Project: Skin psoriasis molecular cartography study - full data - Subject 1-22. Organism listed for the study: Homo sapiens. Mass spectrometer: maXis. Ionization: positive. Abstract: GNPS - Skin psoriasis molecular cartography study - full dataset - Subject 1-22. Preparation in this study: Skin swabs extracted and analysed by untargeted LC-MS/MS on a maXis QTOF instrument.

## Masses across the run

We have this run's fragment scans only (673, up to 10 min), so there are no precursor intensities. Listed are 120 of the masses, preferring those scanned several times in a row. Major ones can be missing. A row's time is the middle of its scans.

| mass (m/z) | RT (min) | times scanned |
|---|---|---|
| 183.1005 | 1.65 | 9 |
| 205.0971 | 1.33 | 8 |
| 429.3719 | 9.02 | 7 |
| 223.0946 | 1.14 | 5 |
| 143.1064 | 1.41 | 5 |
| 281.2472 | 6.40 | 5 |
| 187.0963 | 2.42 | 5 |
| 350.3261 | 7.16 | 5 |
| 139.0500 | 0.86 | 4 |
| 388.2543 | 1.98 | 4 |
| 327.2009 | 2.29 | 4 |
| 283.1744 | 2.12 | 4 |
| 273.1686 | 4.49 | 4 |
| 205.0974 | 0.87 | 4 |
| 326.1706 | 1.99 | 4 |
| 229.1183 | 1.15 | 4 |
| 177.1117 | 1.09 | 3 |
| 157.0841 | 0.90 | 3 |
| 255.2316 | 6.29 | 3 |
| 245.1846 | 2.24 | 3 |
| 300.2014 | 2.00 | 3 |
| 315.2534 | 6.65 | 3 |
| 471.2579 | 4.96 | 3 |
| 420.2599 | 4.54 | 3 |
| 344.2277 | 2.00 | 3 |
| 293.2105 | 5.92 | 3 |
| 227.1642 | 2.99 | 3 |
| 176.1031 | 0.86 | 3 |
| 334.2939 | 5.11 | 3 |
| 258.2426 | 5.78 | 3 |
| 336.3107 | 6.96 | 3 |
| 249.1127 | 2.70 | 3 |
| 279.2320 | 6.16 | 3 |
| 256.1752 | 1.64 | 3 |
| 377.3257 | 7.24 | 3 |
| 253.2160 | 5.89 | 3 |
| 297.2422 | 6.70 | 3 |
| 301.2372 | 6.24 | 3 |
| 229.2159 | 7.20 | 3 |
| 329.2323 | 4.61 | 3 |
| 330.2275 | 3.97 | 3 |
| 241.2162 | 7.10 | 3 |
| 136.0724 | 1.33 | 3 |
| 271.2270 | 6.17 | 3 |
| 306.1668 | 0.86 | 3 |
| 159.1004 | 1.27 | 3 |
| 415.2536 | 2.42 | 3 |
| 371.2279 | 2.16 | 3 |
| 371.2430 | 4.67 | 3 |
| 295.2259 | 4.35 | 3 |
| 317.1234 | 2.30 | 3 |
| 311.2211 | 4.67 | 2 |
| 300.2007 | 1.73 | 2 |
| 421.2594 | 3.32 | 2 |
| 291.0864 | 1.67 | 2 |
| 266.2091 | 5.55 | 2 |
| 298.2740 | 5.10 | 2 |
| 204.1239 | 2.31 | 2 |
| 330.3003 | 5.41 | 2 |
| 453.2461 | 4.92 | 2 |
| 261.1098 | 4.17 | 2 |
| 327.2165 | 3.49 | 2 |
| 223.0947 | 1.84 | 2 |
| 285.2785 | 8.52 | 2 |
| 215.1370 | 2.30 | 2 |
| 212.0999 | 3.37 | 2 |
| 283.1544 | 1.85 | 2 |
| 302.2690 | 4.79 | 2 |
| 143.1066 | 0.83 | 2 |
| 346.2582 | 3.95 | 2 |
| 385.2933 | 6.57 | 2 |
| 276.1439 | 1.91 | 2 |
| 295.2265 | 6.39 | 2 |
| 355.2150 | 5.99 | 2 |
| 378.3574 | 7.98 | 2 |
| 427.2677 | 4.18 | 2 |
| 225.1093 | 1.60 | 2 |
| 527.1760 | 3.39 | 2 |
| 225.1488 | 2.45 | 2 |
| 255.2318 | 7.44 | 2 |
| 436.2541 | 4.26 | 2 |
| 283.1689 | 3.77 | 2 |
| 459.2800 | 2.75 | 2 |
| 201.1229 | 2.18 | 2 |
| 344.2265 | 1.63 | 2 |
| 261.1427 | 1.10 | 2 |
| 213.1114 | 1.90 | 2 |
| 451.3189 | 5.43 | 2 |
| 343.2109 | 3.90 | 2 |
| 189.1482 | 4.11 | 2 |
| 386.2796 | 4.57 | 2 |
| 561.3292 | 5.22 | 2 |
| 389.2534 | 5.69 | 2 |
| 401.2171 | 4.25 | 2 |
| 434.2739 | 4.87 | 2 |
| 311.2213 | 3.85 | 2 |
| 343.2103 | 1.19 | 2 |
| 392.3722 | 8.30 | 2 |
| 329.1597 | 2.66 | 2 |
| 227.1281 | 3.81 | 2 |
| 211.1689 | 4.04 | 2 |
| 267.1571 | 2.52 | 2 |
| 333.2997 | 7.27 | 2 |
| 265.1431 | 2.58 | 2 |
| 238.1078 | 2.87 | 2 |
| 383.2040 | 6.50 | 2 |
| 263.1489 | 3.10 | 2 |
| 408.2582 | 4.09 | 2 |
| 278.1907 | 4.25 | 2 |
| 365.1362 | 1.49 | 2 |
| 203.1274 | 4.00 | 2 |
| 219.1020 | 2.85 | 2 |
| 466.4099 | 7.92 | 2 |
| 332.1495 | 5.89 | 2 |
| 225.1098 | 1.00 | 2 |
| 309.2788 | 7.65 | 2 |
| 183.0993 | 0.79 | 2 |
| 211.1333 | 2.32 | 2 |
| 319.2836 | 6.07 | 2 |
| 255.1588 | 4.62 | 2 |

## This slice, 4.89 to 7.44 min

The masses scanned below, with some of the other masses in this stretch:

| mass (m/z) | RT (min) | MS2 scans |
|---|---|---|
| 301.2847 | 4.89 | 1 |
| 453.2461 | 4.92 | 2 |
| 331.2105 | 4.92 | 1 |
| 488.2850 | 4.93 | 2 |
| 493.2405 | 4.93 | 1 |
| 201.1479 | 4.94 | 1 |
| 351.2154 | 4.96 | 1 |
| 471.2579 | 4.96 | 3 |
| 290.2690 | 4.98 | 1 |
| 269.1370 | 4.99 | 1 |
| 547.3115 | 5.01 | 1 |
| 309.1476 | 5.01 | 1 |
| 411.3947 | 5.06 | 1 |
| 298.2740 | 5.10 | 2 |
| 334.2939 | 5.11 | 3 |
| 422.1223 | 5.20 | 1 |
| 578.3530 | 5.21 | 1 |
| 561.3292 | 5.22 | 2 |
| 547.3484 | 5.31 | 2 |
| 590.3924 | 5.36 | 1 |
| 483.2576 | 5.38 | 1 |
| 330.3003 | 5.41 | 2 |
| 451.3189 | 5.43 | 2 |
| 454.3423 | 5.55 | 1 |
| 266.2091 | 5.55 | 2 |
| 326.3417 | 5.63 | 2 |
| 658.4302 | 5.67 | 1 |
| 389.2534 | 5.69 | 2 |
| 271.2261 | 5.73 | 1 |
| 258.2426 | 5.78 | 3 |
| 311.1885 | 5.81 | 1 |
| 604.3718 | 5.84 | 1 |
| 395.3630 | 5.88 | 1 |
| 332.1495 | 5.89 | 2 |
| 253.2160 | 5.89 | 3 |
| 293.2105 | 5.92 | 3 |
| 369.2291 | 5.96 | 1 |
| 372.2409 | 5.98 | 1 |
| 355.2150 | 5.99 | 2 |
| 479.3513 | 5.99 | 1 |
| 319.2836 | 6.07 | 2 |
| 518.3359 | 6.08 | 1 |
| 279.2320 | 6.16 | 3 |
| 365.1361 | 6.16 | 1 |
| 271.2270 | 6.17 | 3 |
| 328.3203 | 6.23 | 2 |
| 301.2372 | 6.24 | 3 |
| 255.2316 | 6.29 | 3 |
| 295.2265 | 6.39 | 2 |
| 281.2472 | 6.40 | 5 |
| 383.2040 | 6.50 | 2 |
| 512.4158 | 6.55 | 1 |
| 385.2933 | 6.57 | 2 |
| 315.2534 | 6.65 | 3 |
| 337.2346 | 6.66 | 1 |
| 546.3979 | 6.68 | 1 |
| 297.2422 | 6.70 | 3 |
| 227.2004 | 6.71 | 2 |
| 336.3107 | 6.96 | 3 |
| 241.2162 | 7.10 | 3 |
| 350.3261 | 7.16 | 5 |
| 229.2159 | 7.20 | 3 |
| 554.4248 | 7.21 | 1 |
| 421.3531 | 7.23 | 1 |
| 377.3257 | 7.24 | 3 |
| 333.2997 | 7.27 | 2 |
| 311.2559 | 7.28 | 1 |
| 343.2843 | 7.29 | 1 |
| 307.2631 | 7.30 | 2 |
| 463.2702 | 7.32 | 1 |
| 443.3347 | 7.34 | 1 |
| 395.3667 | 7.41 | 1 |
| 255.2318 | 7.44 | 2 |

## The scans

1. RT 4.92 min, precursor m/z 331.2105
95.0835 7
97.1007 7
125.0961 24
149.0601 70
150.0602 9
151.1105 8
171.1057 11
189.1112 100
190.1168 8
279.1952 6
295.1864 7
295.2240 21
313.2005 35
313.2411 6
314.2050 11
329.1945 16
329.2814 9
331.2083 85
Precursor loses H2O to 313.2005. Tentative formulas, best first: C17H31O6+ 0.94. The first would be C17H30O6 as [M+H]+. Under C17H31O6+: fragments: 313.2005 C17H29O5+, 189.1112 C9H17O4+, 151.1105 C10H15O+, 149.0601 C9H9O2+, 125.0961 C8H13O+, 97.1007 C7H13+.

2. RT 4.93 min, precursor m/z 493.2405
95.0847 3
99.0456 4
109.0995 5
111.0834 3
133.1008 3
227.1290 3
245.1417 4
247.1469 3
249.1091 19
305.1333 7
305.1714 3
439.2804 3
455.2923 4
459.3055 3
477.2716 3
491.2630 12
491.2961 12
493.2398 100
Small ions: 133.1008 C10H13+.

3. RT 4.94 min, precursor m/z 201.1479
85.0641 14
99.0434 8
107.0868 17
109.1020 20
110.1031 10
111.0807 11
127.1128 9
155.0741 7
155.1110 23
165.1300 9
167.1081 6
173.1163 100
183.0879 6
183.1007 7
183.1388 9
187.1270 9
C11H21O3+; most likely C11H20O3 as [M+H]+. No structure assigned. A better scan would help confirm this. (p = 0.92).
Peak assignments: 85.0641: C5H9O+ | 99.0434: C5H7O2+ | 109.1020: C8H13+ | 111.0807: C7H11O+ | 127.1128: C8H15O+ | 173.1163: C9H17O3+ | 183.1388: C11H19O2+

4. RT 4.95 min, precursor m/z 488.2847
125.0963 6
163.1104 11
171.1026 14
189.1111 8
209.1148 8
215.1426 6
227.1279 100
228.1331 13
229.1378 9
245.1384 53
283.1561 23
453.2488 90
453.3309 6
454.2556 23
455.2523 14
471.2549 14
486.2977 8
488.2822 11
Best ion formula, uncertain: C24H42NO9+. (p = 0.65).
Peak assignments: 125.0963: C8H13O+ | 163.1104: C11H15O+ | 171.1026: C9H15O3+ | 189.1111: C9H17O4+ | 215.1426: C15H19O+ | 227.1279: C12H19O4+ | 245.1384: C12H21O5+ | 453.2488: C24H37O8+ | 454.2556: C24H38O8+• | 471.2549: C24H39O9+ | 488.2822: C24H42NO9+ (precursor)

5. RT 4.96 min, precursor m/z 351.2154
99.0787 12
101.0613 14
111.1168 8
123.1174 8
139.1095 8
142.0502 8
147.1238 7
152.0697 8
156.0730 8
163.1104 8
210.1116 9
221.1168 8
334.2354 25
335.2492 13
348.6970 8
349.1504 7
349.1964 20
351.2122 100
Small ions: 147.1238 C5H15N4O+, 142.0502 C6H8NO3+, 123.1174 C9H15+, 111.1168 C8H15+.

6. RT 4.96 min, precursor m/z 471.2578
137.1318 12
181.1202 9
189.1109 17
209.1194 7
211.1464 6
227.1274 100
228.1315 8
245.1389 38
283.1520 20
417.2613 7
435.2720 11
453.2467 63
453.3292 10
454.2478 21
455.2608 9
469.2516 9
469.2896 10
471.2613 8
Best ion formula, uncertain: C24H39O9+. (p = 0.61).
Peak assignments: 137.1318: C10H17+ | 189.1109: C9H17O4+ | 211.1464: C16H19+ | 227.1274: C12H19O4+ | 245.1389: C12H21O5+ | 283.1520: C15H23O5+ | 453.2467: C24H37O8+ | 471.2613: C24H39O9+ (precursor)

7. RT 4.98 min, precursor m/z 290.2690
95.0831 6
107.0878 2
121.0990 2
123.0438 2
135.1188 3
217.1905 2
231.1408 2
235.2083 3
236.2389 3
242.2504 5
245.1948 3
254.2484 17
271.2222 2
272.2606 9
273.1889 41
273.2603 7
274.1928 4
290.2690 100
Best ion formula, uncertain: C16H36NO3+. A better scan would help confirm this.

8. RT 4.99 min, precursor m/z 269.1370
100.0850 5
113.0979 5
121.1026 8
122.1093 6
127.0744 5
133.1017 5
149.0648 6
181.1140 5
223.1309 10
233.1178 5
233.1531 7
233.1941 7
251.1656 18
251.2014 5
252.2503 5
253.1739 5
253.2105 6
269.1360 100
Best ion formula, uncertain: C12H22NaO5+. Another ion of the same compound would help confirm this.

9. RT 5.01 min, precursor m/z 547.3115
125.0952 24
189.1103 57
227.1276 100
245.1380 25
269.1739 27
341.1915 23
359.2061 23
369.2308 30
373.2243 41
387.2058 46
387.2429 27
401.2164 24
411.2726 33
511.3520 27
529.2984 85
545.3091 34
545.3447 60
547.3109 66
Precursor loses H2O to 529.2984.

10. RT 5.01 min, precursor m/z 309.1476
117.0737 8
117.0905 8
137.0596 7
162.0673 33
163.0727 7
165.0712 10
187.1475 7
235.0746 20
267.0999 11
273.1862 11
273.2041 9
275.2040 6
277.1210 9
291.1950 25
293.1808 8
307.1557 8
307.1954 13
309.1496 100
Best ion formula, uncertain: C20H21O3+.

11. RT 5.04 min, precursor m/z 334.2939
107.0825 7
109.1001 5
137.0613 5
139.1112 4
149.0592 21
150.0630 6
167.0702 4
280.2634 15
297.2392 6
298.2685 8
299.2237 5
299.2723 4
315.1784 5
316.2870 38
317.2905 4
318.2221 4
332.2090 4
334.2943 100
Best ion formula, uncertain: C18H40NO4+.

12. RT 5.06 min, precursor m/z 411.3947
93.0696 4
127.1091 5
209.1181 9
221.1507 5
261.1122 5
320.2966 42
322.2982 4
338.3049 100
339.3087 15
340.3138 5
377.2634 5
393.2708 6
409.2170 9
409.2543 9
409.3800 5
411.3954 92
Best ion formula, uncertain: C25H51N2O2+. (p = 0.58).
Possible structures (probability): 0.10 CCCCCCC(O)CC=CCCCCCCCC(=O)NCCC[N+](C)(C)CC as [M]+ | 0.03 CCCCNC(=O)C(CC(O)C(CC1CCCCC1)NCCCC(C)C)C(C)C as [M+H]+ | 0.87 something else
Peak assignments: 93.0696: C7H9+ | 338.3049: C21H40NO2+ | 411.3954: C25H51N2O2+ (precursor)

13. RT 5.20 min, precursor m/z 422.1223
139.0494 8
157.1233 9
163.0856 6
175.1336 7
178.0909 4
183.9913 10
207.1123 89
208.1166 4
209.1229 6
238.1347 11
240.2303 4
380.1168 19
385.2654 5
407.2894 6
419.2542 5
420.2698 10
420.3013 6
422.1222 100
[M+H]+ of C18H20ClN5O5; best candidate, uncertain: CC(=O)Nc1cc(N(CCO)CCO)ccc1N=Nc1ccc([N+](=O)[O-])cc1Cl. (p = 0.68). Likely class: Benzene and substituted derivatives.
Possible structures for C18H20ClN5O5 [M+H]+ (probability): 0.68 CC(=O)Nc1cc(N(CCO)CCO)ccc1N=Nc1ccc([N+](=O)[O-])cc1Cl | 0.32 something else
Peak assignments: 139.0494: C6H7N2O2+ | 157.1233: C9H17O2+ | 163.0856: C9H11N2O+ | 183.9913: C6H3ClN3O2+ | 207.1123: C11H15N2O2+ | 422.1222: C18H21ClN5O5+ (precursor)

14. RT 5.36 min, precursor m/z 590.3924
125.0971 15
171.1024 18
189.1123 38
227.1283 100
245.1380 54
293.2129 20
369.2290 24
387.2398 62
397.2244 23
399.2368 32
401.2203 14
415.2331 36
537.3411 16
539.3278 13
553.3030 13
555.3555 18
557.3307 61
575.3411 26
Precursor loses H2O + NH3 to 555.3555. Small ions: 125.0971 C8H13O+.

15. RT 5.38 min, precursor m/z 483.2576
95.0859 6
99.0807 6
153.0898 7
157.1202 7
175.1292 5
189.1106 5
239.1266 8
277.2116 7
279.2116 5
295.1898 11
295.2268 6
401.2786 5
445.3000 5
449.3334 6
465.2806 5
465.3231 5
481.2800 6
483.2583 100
Best ion formula, uncertain: C23H40NaO9+. Another ion of the same compound would help confirm this.

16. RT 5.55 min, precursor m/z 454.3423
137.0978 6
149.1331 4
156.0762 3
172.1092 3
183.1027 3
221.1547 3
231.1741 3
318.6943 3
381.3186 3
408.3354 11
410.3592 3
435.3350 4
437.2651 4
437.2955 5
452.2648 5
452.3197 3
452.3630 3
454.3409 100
Precursor loses CH2O2 to 408.3354. Small ions: 149.1331 C11H17+.

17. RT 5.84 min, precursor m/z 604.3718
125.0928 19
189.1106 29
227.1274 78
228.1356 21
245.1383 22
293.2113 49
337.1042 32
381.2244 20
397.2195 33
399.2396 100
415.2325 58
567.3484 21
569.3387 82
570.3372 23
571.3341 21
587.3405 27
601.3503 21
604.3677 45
Ion formula C30H54NO11+; adduct and structure open. (p = 0.96).
Peak assignments: 189.1106: C9H17O4+ | 227.1274: C12H19O4+ | 245.1383: C12H21O5+ | 293.2113: C18H29O3+ | 381.2244: C21H33O6+ | 397.2195: C21H33O7+ | 399.2396: C21H35O7+ | 415.2325: C21H35O8+ | 570.3372: C30H50O10+• | 571.3341: C29H49NO10+• | 587.3405: C30H51O11+ | 604.3677: C30H54NO11+ (precursor)

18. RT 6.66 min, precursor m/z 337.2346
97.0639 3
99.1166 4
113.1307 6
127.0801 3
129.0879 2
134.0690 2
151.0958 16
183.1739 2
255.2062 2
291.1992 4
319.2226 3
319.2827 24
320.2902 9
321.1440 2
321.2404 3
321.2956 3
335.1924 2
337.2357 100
Ion formula C18H34NaO4+; adduct and structure open. Another ion of the same compound would help confirm this.

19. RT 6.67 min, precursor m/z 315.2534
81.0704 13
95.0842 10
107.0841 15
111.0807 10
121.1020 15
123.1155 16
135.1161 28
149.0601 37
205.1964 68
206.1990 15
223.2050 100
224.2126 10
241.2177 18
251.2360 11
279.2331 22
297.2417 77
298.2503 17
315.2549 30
C18H35O4+; most likely C18H34O4 as [M+H]+. No structure assigned. (p = 0.92). Likely class: Glycerolipids.
Peak assignments: 81.0704: C6H9+ | 95.0842: C7H11+ | 111.0807: C7H11O+ | 121.1020: C9H13+ | 135.1161: C10H15+ | 205.1964: C15H25+ | 223.2050: C15H27O+ | 241.2177: C15H29O2+ | 251.2360: C17H31O+ | 279.2331: C18H31O2+ | 297.2417: C18H33O3+ | 315.2549: C18H35O4+ (precursor)

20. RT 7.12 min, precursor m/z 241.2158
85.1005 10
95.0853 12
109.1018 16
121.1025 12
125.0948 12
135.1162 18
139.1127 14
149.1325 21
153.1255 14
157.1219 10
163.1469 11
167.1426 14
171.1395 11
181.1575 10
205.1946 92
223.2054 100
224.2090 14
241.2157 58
C15H29O2+; most likely C15H28O2 as [M+H]+. No structure assigned. (p = 0.94).
Peak assignments: 85.1005: C6H13+ | 95.0853: C7H11+ | 109.1018: C8H13+ | 125.0948: C8H13O+ | 139.1127: C9H15O+ | 157.1219: C9H17O2+ | 163.1469: C12H19+ | 167.1426: C11H19O+ | 181.1575: C12H21O+ | 205.1946: C15H25+ | 223.2054: C15H27O+ | 241.2157: C15H29O2+ (precursor)

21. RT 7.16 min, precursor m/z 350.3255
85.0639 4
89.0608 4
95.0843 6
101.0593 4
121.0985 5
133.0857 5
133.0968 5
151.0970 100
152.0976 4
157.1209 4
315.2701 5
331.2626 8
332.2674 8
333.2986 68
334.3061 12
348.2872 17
Best ion formula, uncertain: C19H44NO4+. A better scan would help confirm this. (p = 0.75).
Possible structures for C19H40O4 [M+NH4]+ (probability): 0.24 2-[2-(2-tridecoxyethoxy)ethoxy]ethanol, CCCCCCCCCCCCCOCCOCCOCCO | 0.05 2-[2-(2-tridecan-2-yloxyethoxy)ethoxy]ethanol, CCCCCCCCCCCC(C)OCCOCCOCCO | 0.71 something else
Peak assignments: 85.0639: C5H9O+ | 95.0843: C7H11+ | 101.0593: C5H9O2+ | 151.0970: C6H15O4+ | 333.2986: C19H41O4+

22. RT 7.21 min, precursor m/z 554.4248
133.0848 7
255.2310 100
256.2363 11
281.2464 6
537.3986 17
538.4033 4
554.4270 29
Likely CCCCCCCCCCCCCC(=O)OCCOCCOCCOCCOCCOCCOCCO or a close isomer (C28H56O9, [M+NH4]+). (p = 0.74). Likely class: Fatty Acyls.
Peak assignments: 133.0848: C6H13O3+ | 255.2310: C16H31O2+ | 281.2464: C18H33O2+ | 537.3986: C28H57O9+ | 554.4270: C28H60NO9+ (precursor)

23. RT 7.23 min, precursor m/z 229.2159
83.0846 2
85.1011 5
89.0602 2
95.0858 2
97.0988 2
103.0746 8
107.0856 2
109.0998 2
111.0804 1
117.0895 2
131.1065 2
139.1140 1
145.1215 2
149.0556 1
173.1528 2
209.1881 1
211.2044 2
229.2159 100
C14H29O2+; most likely C14H28O2 as [M+H]+. No structure assigned. A better scan would help confirm this. (p = 0.73).
Possible structures for C14H28O2 [M+H]+ (probability): 0.31 Methyl tridecanoate, CCCCCCCCCCCCC(=O)OC | 0.06 Ethyl dodecanoate, CCCCCCCCCCCC(=O)OCC | 0.04 Dodecyl acetate, CCCCCCCCCCCCOC(C)=O | 0.59 something else
Peak assignments: 83.0846: C6H11+ | 85.1011: C6H13+ | 95.0858: C7H11+ | 103.0746: C5H11O2+ | 107.0856: C8H11+ | 111.0804: C7H11O+ | 131.1065: C7H15O2+ | 145.1215: C8H17O2+ | 173.1528: C10H21O2+ | 211.2044: C14H27O+ | 229.2159: C14H29O2+ (precursor)

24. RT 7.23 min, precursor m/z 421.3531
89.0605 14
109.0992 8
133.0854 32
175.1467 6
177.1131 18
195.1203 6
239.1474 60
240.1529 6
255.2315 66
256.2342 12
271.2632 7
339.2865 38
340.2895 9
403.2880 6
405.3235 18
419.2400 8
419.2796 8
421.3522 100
Ion formula C23H49O6+; adduct and structure open. A better scan would help confirm this.

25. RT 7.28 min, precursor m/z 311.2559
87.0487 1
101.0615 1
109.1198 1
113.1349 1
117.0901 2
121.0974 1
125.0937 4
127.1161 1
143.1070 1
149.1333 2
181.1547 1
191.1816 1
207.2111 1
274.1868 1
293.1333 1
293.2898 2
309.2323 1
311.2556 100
Ion formula C17H36NaO3+; adduct and structure open. Another ion of the same compound would help confirm this.

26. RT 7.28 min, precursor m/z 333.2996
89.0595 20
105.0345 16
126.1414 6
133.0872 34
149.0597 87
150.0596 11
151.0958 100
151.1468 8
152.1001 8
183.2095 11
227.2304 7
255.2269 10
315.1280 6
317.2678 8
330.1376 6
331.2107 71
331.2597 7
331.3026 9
C19H41O4+; most likely C19H40O4 as [M+H]+. No structure assigned.

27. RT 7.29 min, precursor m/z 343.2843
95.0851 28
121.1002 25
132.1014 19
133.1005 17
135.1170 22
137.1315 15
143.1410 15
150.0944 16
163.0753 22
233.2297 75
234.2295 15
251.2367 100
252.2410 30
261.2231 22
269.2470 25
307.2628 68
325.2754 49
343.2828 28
A weak lead: MG 17:1, C20H38O4, [M+H]+. (p = 0.58).
Peak assignments: 95.0851: C7H11+ | 121.1002: C9H13+ | 133.1005: C10H13+ | 135.1170: C10H15+ | 137.1315: C10H17+ | 251.2367: C17H31O+ | 261.2231: C18H29O+ | 269.2470: C17H33O2+ | 307.2628: C20H35O2+ | 325.2754: C20H37O3+ | 343.2828: C20H39O4+ (precursor)

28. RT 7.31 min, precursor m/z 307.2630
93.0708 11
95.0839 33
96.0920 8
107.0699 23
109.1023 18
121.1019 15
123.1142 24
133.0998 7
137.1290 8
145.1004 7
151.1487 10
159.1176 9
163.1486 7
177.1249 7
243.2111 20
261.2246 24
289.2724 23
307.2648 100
Ion formula C20H35O2+; adduct and structure open.

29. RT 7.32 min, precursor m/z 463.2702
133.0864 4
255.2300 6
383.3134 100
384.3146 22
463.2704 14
Tentatively 2-[2-(2-pentadecoxyethoxy)ethoxy]ethyl hydrogen sulfate, CCCCCCCCCCCCCCCOCCOCCOCCOS(=O)(=O)O or a related isomer (C21H44O7S, [M+Na]+). (p = 0.69). Likely class: Organic sulfuric acids and derivatives.
Peak assignments: 133.0864: C6H13O3+ | 255.2300: C16H31O2+ | 383.3134: C21H44NaO4+ | 463.2704: C21H44NaO7S+ (precursor)

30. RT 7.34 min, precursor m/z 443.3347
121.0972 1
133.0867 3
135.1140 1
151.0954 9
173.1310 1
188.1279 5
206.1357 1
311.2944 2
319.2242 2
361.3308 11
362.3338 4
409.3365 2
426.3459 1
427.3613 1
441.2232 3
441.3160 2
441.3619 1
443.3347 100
C23H48NaO6+; most likely C23H48O6 as [M+Na]+. No structure assigned. Another ion of the same compound would help confirm this. (p = 0.75).
Peak assignments: 151.0954: C6H15O4+ | 311.2944: C20H39O2+ | 361.3308: C21H45O4+ | 443.3347: C23H48NaO6+ (precursor)

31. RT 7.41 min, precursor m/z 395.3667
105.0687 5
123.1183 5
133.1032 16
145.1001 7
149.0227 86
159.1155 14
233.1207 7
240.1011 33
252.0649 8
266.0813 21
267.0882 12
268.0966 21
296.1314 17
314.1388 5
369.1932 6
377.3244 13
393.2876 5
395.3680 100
Best ion formula, uncertain: C29H47+. A better scan would help confirm this. Much of the strong signal is not assigned to this ion.

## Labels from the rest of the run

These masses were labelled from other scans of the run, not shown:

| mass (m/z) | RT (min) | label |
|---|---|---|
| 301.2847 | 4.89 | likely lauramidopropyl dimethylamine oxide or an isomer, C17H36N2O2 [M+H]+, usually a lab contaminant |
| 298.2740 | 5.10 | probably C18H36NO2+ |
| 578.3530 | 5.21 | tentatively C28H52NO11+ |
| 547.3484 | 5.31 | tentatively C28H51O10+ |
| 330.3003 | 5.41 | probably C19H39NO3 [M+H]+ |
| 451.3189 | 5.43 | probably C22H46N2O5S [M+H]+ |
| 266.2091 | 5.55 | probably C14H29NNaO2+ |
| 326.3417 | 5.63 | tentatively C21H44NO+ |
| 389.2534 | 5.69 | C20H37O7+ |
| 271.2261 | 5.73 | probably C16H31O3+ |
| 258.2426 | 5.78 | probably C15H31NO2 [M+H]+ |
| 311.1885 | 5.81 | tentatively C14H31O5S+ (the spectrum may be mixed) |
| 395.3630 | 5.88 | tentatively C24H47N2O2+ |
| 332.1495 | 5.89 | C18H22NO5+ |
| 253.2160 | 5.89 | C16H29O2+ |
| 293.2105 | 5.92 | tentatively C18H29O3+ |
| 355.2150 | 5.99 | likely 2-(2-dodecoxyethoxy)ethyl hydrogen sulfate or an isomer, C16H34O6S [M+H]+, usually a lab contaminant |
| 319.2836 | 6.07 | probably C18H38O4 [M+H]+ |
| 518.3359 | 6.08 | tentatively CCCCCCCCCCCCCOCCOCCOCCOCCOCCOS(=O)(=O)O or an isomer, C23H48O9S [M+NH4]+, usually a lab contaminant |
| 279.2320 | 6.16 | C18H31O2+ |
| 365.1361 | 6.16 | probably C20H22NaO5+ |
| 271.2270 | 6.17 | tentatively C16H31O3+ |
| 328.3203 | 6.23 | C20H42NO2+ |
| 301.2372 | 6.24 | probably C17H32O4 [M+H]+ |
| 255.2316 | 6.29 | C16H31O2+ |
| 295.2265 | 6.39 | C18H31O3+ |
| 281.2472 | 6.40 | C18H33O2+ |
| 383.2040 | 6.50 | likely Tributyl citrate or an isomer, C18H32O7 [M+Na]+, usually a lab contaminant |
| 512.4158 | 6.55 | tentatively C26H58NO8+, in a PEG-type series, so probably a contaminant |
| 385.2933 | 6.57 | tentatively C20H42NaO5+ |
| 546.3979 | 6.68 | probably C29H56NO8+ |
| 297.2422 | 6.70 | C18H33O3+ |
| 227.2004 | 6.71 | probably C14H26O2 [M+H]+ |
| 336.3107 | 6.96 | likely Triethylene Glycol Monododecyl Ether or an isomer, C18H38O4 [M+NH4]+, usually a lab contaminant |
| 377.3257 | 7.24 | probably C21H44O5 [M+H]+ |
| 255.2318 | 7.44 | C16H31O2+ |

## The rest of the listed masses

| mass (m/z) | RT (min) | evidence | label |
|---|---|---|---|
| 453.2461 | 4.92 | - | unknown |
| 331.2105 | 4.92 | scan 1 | unknown |
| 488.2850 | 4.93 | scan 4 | tentatively C24H42NO9+ |
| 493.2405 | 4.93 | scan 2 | unknown |
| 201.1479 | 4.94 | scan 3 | probably C11H20O3 [M+H]+ |
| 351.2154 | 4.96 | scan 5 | unknown |
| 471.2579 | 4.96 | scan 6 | tentatively C24H39O9+ |
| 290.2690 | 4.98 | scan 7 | tentatively C16H36NO3+ |
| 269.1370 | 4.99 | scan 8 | tentatively C12H22NaO5+ |
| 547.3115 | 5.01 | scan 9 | unknown |
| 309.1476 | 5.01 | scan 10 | tentatively C20H21O3+ |
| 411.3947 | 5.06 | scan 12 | tentatively C25H51N2O2+ |
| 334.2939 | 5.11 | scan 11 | tentatively C18H40NO4+ |
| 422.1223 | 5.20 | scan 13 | tentatively CC(=O)Nc1cc(N(CCO)CCO)ccc1N=Nc1ccc([N+](=O)[O-])cc1Cl, C18H20ClN5O5 [M+H]+ |
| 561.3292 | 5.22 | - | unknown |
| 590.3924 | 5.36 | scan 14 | unknown |
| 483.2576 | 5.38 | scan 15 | tentatively C23H40NaO9+ |
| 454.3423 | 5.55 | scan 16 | unknown |
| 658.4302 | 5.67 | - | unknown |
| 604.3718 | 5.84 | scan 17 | C30H54NO11+ |
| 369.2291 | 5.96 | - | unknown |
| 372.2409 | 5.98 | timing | probably [M+NH4]+ of the molecule that gives 355.2150 (likely 2-(2-dodecoxyethoxy)ethyl hydrogen sulfate or an isomer), usually a lab contaminant |
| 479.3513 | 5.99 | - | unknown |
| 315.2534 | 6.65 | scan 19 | probably C18H34O4 [M+H]+ |
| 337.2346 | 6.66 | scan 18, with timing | probably [M+Na]+ of the molecule that gives 315.2534 (C18H34O4) |
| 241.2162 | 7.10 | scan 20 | probably C15H28O2 [M+H]+ |
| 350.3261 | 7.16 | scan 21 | tentatively C19H44NO4+ |
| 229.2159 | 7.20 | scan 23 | probably C14H28O2 [M+H]+ |
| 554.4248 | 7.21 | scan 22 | likely CCCCCCCCCCCCCC(=O)OCCOCCOCCOCCOCCOCCOCCO or an isomer, C28H56O9 [M+NH4]+, usually a lab contaminant |
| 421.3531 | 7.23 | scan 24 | probably C23H49O6+ |
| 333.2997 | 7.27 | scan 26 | probably C19H40O4 [M+H]+ |
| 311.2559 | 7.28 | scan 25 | probably C17H36NaO3+ |
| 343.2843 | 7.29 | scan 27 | tentatively MG 17:1, C20H38O4 [M+H]+ |
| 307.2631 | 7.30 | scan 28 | probably C20H35O2+ |
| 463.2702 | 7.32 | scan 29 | tentatively 2-[2-(2-pentadecoxyethoxy)ethoxy]ethyl hydrogen sulfate or an isomer, C21H44O7S [M+Na]+, usually a lab contaminant |
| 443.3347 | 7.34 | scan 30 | probably C23H48O6 [M+Na]+ |
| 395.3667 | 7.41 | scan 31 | tentatively C29H47+ (the spectrum may be mixed) |

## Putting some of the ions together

- At 5.99 min, 2 masses probably come from one molecule, likely 2-(2-dodecoxyethoxy)ethyl hydrogen sulfate or an isomer (C16H34O6S), usually a lab contaminant: 355.2150 [M+H]+ and 372.2409 [M+NH4]+.
- At 6.65 min, 2 masses probably come from one molecule, C18H34O4: 315.2534 [M+H]+ and 337.2346 [M+Na]+.